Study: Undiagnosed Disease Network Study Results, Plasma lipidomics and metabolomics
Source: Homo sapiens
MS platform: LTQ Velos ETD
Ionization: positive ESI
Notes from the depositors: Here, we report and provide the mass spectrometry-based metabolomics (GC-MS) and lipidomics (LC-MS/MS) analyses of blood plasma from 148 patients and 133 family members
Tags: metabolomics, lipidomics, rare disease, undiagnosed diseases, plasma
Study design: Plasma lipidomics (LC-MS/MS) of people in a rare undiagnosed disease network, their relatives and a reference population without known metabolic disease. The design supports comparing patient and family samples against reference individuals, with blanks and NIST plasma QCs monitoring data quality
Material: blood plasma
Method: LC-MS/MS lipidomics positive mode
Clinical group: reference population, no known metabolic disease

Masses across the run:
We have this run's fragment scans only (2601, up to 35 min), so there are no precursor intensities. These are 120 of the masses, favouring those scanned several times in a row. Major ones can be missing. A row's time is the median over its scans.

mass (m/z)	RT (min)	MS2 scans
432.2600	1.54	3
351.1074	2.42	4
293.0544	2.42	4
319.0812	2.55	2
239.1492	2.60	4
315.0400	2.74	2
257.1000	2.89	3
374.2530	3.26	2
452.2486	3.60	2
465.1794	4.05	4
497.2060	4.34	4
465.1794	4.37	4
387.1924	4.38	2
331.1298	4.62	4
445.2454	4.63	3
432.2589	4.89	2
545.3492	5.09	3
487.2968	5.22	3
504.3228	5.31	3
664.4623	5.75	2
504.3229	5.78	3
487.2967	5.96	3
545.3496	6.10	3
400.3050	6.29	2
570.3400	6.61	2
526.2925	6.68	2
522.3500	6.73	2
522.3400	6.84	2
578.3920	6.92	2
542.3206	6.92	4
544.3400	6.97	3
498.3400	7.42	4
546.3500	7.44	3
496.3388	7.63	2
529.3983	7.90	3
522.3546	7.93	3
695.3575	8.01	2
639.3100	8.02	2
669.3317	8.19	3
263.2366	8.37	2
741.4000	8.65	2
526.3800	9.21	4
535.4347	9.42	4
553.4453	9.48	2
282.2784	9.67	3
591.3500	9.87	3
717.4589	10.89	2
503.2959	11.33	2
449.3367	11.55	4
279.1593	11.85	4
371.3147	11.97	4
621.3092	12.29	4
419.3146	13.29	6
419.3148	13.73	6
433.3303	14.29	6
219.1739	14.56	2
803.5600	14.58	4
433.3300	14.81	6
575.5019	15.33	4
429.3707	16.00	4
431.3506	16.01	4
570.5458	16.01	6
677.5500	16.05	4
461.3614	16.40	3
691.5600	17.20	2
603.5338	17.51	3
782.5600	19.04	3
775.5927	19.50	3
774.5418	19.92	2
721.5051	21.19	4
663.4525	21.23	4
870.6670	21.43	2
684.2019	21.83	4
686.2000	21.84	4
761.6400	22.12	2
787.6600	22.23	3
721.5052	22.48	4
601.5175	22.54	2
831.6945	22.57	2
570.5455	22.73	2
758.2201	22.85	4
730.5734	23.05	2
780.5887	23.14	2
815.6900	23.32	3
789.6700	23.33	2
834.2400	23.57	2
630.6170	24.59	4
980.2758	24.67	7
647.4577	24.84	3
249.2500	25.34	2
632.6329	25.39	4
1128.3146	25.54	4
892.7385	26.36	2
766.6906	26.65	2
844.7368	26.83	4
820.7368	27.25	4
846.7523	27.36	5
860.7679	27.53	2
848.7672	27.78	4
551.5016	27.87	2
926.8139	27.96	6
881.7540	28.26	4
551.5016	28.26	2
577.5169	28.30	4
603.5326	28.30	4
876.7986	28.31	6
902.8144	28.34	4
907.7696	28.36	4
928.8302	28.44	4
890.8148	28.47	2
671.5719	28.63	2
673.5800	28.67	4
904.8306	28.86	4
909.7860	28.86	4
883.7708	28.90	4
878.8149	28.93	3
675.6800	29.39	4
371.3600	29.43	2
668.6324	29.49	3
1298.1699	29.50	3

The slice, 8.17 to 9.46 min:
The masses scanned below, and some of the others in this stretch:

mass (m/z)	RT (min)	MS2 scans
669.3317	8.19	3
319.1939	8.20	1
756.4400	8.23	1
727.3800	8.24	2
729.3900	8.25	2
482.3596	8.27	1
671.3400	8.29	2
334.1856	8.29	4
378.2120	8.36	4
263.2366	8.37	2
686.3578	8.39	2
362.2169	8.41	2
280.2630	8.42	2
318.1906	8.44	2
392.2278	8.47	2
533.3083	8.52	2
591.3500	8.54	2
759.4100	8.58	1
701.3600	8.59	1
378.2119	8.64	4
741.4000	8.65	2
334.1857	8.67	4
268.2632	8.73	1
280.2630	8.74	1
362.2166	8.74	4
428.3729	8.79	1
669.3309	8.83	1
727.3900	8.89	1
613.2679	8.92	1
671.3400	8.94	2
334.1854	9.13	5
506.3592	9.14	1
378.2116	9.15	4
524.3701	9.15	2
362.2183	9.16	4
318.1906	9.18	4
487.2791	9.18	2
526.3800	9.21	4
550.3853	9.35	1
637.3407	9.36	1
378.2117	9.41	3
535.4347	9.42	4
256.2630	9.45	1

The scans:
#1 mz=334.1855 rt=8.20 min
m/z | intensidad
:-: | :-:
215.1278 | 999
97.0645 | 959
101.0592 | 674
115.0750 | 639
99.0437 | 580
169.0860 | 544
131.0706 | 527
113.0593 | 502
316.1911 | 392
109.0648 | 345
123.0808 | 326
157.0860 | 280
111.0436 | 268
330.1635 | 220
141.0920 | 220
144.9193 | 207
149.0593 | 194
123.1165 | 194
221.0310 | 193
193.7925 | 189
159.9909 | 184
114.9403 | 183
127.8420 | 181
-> Tentative composition C15H28NO7+. The call may need more than this one scan. (p = 0.80).
Fragment ions: 215.1278: C11H19O4+; 169.0860: C9H13O3+; 157.0860: C8H13O3+; 149.0593: C9H9O2+; 131.0706: C6H11O3+; 123.1165: C9H15+; 123.0808: C8H11O+; 115.0750: C6H11O2+; 113.0593: C6H9O2+; 111.0436: C6H7O2+; 109.0648: C7H9O+; 101.0592: C5H9O2+; 99.0437: C5H7O2+; 97.0645: C6H9O+

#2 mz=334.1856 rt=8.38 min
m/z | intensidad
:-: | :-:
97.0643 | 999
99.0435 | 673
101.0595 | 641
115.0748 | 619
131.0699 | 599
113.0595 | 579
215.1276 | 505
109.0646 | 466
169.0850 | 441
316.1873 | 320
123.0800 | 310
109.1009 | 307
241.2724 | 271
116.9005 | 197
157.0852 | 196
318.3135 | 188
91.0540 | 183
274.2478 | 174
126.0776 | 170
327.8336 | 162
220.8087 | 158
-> Tentative composition C15H28NO7+. The call may need more than this one scan. (p = 0.76).
Fragment ions: 215.1276: C11H19O4+; 169.0850: C9H13O3+; 157.0852: C8H13O3+; 131.0699: C6H11O3+; 123.0800: C8H11O+; 115.0748: C6H11O2+; 113.0595: C6H9O2+; 109.1009: C8H13+; 109.0646: C7H9O+; 101.0595: C5H9O2+; 99.0435: C5H7O2+; 97.0643: C6H9O+; 91.0540: C7H7+

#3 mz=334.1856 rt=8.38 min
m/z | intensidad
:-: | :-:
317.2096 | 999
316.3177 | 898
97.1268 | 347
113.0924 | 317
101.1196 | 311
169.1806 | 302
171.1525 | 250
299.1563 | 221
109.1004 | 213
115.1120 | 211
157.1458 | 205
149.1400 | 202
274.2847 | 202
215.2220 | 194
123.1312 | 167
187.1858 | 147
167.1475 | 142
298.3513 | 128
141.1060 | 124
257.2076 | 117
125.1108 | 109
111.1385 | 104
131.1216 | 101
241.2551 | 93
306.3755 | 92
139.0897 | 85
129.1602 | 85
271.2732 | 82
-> Fragments with one fitting formula: 149.1400 C5H17N4O+, 115.1120 C7H15O+, 109.1004 C8H13+.

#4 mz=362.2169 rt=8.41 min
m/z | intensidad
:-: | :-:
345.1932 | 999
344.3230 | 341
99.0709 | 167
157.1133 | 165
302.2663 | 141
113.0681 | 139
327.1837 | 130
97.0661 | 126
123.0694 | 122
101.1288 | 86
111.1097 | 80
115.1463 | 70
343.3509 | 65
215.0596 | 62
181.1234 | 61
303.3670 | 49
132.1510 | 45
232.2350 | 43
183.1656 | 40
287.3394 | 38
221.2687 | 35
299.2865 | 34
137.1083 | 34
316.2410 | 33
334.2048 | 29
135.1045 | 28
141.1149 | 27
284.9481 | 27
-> The ion is C17H32NO7+. This scan alone may not settle the call.

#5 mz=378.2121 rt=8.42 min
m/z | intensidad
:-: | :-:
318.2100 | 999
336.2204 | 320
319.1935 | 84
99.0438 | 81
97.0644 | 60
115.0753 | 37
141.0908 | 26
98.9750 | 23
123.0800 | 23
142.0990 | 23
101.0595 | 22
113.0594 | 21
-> Fragments with one fitting formula: 99.0438 C5H7O2+, 97.0644 C6H9O+.

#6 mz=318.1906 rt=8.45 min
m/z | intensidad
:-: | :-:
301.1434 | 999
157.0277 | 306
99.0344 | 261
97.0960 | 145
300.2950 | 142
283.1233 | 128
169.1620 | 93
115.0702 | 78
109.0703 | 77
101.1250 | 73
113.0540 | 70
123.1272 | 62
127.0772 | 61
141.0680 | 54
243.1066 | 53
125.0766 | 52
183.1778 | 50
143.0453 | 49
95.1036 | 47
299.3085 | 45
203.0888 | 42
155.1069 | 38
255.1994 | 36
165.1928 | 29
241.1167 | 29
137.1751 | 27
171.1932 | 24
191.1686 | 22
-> The ion is C15H28NO6+. This scan alone may not settle the call. Some main peaks are unassigned, so the spectrum may be mixed.

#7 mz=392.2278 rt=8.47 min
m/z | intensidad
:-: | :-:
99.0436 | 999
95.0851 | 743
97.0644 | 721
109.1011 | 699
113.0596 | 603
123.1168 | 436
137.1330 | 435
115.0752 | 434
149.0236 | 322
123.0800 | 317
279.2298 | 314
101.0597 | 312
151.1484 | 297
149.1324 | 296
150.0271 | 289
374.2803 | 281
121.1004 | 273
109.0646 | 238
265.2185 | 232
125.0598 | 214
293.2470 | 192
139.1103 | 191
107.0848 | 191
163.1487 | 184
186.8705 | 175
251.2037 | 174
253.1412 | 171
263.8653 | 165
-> Tentative composition C18H34NO8+. This scan alone may not settle the call. (p = 0.60).
Fragment ions: 163.1487: C12H19+; 151.1484: C11H19+; 149.1324: C11H17+; 149.0236: C8H5O3+; 137.1330: C10H17+; 125.0598: C7H9O2+; 123.1168: C9H15+; 123.0800: C8H11O+; 121.1004: C9H13+; 115.0752: C6H11O2+; 113.0596: C6H9O2+; 109.1011: C8H13+; 109.0646: C7H9O+; 107.0848: C8H11+; 101.0597: C5H9O2+; 99.0436: C5H7O2+; 97.0644: C6H9O+; 95.0851: C7H11+

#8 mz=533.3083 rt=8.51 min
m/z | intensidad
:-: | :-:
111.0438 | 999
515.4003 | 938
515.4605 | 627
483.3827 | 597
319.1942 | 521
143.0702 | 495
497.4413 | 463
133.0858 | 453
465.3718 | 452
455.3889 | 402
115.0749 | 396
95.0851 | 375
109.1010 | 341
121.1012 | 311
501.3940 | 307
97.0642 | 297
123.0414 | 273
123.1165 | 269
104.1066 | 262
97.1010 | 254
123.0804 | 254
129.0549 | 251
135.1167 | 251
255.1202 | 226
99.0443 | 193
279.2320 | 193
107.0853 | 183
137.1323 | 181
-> Tentative composition C28H46NaO8+. This scan alone may not settle the call. (p = 0.67).
Fragment ions: 279.2320: C18H31O2+; 255.1202: C11H20NaO5+; 143.0702: C7H11O3+; 137.1323: C10H17+; 135.1167: C10H15+; 129.0549: C6H9O3+; 123.1165: C9H15+; 123.0804: C8H11O+; 123.0414: C5H8NaO2+; 121.1012: C9H13+; 115.0749: C6H11O2+; 111.0438: C6H7O2+; 109.1010: C8H13+; 107.0853: C8H11+; 99.0443: C5H7O2+; 97.1010: C7H13+; 97.0642: C6H9O+; 95.0851: C7H11+

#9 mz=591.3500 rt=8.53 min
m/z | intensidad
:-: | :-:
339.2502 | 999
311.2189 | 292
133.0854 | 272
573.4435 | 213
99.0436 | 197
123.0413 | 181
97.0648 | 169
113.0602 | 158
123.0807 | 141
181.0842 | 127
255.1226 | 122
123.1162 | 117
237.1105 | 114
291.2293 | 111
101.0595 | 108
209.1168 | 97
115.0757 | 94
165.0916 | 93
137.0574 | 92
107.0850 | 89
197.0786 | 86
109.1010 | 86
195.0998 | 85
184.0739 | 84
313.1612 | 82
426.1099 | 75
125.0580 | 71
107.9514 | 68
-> Tentative composition C33H51O9+.

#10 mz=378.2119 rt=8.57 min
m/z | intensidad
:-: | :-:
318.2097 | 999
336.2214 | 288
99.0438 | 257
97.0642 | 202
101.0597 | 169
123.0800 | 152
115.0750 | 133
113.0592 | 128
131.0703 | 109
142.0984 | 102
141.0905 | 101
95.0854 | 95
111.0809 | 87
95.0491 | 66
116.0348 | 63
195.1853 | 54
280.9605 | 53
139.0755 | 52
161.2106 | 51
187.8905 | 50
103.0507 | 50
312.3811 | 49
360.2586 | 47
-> Tentative composition C17H32NO8+. This scan alone may not settle the call. (p = 0.73).
Fragment ions: 141.0905: C8H13O2+; 139.0755: C8H11O2+; 131.0703: C6H11O3+; 123.0800: C8H11O+; 115.0750: C6H11O2+; 113.0592: C6H9O2+; 111.0809: C7H11O+; 101.0597: C5H9O2+; 99.0438: C5H7O2+; 97.0642: C6H9O+; 95.0854: C7H11+; 95.0491: C6H7O+

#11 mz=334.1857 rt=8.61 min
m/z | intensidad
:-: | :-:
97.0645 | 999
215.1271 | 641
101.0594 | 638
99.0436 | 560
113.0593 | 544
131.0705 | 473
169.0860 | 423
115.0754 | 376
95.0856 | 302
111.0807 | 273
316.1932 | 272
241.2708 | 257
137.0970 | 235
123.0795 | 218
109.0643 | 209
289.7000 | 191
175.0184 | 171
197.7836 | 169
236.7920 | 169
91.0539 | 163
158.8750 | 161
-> Tentative composition C15H28NO7+. The call may need more than this one scan. (p = 0.76).
Fragment ions: 215.1271: C11H19O4+; 169.0860: C9H13O3+; 131.0705: C6H11O3+; 123.0795: C8H11O+; 115.0754: C6H11O2+; 113.0593: C6H9O2+; 111.0807: C7H11O+; 109.0643: C7H9O+; 101.0594: C5H9O2+; 99.0436: C5H7O2+; 97.0645: C6H9O+; 95.0856: C7H11+; 91.0539: C7H7+

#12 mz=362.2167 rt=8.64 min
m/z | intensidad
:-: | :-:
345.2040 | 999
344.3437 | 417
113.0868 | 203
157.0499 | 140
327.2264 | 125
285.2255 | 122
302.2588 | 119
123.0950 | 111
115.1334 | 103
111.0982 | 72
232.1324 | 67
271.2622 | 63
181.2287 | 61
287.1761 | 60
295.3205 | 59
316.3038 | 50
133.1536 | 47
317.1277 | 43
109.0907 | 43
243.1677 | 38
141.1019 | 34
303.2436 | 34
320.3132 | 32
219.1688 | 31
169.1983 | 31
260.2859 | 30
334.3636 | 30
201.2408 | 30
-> The ion is C17H32NO7+. This scan alone may not settle the call. Some main peaks are unassigned, so the spectrum may be mixed.

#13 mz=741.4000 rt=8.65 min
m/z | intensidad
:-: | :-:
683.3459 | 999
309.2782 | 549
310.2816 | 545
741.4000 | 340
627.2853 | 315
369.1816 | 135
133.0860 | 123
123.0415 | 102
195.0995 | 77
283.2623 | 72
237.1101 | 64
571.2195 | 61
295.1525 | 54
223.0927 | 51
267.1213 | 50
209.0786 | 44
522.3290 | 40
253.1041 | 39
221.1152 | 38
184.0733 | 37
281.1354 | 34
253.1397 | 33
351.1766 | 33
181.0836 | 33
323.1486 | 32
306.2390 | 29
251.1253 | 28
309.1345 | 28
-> Fragments with one fitting formula: 133.0860 C6H13O3+.

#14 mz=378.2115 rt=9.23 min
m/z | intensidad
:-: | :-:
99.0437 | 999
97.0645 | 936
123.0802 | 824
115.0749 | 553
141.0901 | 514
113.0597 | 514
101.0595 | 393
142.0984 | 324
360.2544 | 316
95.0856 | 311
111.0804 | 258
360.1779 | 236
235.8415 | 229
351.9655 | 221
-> Tentative composition C17H32NO8+. The call may need more than this one scan. (p = 0.63).
Fragment ions: 360.1779: C17H28O8+•; 141.0901: C8H13O2+; 123.0802: C8H11O+; 115.0749: C6H11O2+; 113.0597: C6H9O2+; 111.0804: C7H11O+; 101.0595: C5H9O2+; 99.0437: C5H7O2+; 97.0645: C6H9O+; 95.0856: C7H11+

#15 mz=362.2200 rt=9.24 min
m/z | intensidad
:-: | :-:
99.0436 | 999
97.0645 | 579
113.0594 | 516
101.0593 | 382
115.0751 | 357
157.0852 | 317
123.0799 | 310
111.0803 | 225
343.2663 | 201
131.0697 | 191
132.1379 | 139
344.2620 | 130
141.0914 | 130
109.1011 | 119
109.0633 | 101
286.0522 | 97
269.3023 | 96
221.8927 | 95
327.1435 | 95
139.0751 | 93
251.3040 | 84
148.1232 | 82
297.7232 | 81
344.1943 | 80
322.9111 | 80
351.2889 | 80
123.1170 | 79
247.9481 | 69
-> Fragments with one fitting formula: 141.0914 C8H13O2+, 132.1379 C7H18NO+, 123.1170 C9H15+, 115.0751 C6H11O2+, 113.0594 C6H9O2+, 111.0803 C7H11O+, 109.1011 C8H13+, 101.0593 C5H9O2+, 97.0645 C6H9O+.

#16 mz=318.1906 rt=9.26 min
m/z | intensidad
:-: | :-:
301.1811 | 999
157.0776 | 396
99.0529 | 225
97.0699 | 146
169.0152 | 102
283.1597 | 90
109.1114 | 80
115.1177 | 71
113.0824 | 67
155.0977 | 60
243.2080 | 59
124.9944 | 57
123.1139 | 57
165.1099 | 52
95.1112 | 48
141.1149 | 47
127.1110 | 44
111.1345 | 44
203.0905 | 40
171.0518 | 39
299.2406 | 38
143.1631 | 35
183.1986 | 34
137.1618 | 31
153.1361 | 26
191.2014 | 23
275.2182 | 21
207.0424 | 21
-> Tentative composition C15H28NO6+. This scan alone may not settle the call. Some main peaks are unassigned, so the spectrum may be mixed.

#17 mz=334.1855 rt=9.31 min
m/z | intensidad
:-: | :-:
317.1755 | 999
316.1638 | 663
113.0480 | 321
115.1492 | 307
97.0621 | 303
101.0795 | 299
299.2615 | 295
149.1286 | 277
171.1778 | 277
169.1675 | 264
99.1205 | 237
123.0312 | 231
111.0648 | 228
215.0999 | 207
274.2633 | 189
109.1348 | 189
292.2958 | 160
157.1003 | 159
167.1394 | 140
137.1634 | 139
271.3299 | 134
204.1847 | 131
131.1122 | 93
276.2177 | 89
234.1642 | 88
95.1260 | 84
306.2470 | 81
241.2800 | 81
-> Fragments with one fitting formula: 149.1286 C6H17N2O2+.

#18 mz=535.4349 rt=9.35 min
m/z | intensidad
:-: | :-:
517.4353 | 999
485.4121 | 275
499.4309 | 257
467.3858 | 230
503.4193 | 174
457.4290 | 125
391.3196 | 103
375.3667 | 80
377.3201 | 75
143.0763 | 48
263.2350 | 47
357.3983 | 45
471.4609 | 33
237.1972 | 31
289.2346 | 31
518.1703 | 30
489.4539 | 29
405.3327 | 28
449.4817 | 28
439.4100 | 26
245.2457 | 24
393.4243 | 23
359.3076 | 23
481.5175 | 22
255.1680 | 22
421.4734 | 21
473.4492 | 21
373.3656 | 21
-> Tentative composition C33H59O5+. This scan alone may not settle the call. Some main peaks are unassigned, so the spectrum may be mixed.

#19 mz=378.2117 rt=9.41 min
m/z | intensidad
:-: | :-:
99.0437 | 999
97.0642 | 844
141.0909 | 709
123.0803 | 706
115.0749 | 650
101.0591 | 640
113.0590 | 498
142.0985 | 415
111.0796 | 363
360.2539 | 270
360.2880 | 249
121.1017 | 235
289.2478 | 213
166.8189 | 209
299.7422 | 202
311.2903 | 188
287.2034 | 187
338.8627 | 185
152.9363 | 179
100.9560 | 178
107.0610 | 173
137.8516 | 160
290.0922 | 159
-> Tentative composition C17H32NO8+. The call may need more than this one scan. (p = 0.55).
Fragment ions: 141.0909: C8H13O2+; 123.0803: C8H11O+; 121.1017: C9H13+; 115.0749: C6H11O2+; 113.0590: C6H9O2+; 111.0796: C7H11O+; 101.0591: C5H9O2+; 99.0437: C5H7O2+; 97.0642: C6H9O+

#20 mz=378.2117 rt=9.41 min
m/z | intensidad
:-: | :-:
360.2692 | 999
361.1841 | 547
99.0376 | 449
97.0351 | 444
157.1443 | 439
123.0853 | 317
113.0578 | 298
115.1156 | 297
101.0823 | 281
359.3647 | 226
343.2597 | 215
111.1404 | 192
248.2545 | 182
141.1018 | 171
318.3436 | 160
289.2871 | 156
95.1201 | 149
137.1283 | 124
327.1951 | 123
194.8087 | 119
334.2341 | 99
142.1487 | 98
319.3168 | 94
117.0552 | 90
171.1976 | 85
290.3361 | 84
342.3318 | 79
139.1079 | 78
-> Fragments with one fitting formula: 157.1443 C7H17N4+, 141.1018 C7H13N2O+.

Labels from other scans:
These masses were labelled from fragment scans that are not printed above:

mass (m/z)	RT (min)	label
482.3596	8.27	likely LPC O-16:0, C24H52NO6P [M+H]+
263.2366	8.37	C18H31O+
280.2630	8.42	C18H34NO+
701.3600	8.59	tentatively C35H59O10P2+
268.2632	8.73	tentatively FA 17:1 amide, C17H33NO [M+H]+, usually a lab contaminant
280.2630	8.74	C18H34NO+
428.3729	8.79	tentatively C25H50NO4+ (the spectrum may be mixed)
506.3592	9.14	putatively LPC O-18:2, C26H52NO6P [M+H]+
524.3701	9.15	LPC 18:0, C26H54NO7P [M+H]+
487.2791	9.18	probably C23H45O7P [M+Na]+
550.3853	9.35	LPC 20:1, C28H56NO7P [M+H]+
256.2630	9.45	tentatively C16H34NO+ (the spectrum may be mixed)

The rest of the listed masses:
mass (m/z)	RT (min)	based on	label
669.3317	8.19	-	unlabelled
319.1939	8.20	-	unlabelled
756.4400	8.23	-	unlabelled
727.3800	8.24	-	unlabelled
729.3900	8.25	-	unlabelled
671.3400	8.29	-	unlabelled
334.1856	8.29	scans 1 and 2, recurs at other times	tentatively C15H28NO7+ (perhaps background, or a peak's tail)
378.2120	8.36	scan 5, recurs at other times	unlabelled (perhaps background, or a peak's tail)
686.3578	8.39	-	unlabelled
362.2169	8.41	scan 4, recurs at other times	probably C17H32NO7+ (perhaps background, or a peak's tail)
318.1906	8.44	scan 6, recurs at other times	probably C15H28NO6+ (the spectrum may be mixed) (perhaps background, or a peak's tail)
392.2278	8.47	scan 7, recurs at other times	tentatively C18H34NO8+ (perhaps background, or a peak's tail)
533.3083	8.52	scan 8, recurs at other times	tentatively C28H46NaO8+ (perhaps background, or a peak's tail)
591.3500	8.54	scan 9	tentatively C33H51O9+
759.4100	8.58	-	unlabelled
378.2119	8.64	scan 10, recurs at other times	tentatively C17H32NO8+ (perhaps background, or a peak's tail)
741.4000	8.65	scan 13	unlabelled
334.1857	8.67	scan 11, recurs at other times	tentatively C15H28NO7+ (perhaps background, or a peak's tail)
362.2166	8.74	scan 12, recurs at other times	probably C17H32NO7+ (the spectrum may be mixed) (perhaps background, or a peak's tail)
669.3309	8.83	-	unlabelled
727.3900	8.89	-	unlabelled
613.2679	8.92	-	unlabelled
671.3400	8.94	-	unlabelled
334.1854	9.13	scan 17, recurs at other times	unlabelled (perhaps background, or a peak's tail)
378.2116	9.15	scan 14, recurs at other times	tentatively C17H32NO8+ (perhaps background, or a peak's tail)
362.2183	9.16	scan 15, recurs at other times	unlabelled (perhaps background, or a peak's tail)
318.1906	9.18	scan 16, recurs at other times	tentatively C15H28NO6+ (the spectrum may be mixed) (perhaps background, or a peak's tail)
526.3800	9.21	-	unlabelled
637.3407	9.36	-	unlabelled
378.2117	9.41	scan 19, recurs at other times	tentatively C17H32NO8+ (perhaps background, or a peak's tail)
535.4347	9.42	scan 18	tentatively C33H59O5+ (the spectrum may be mixed)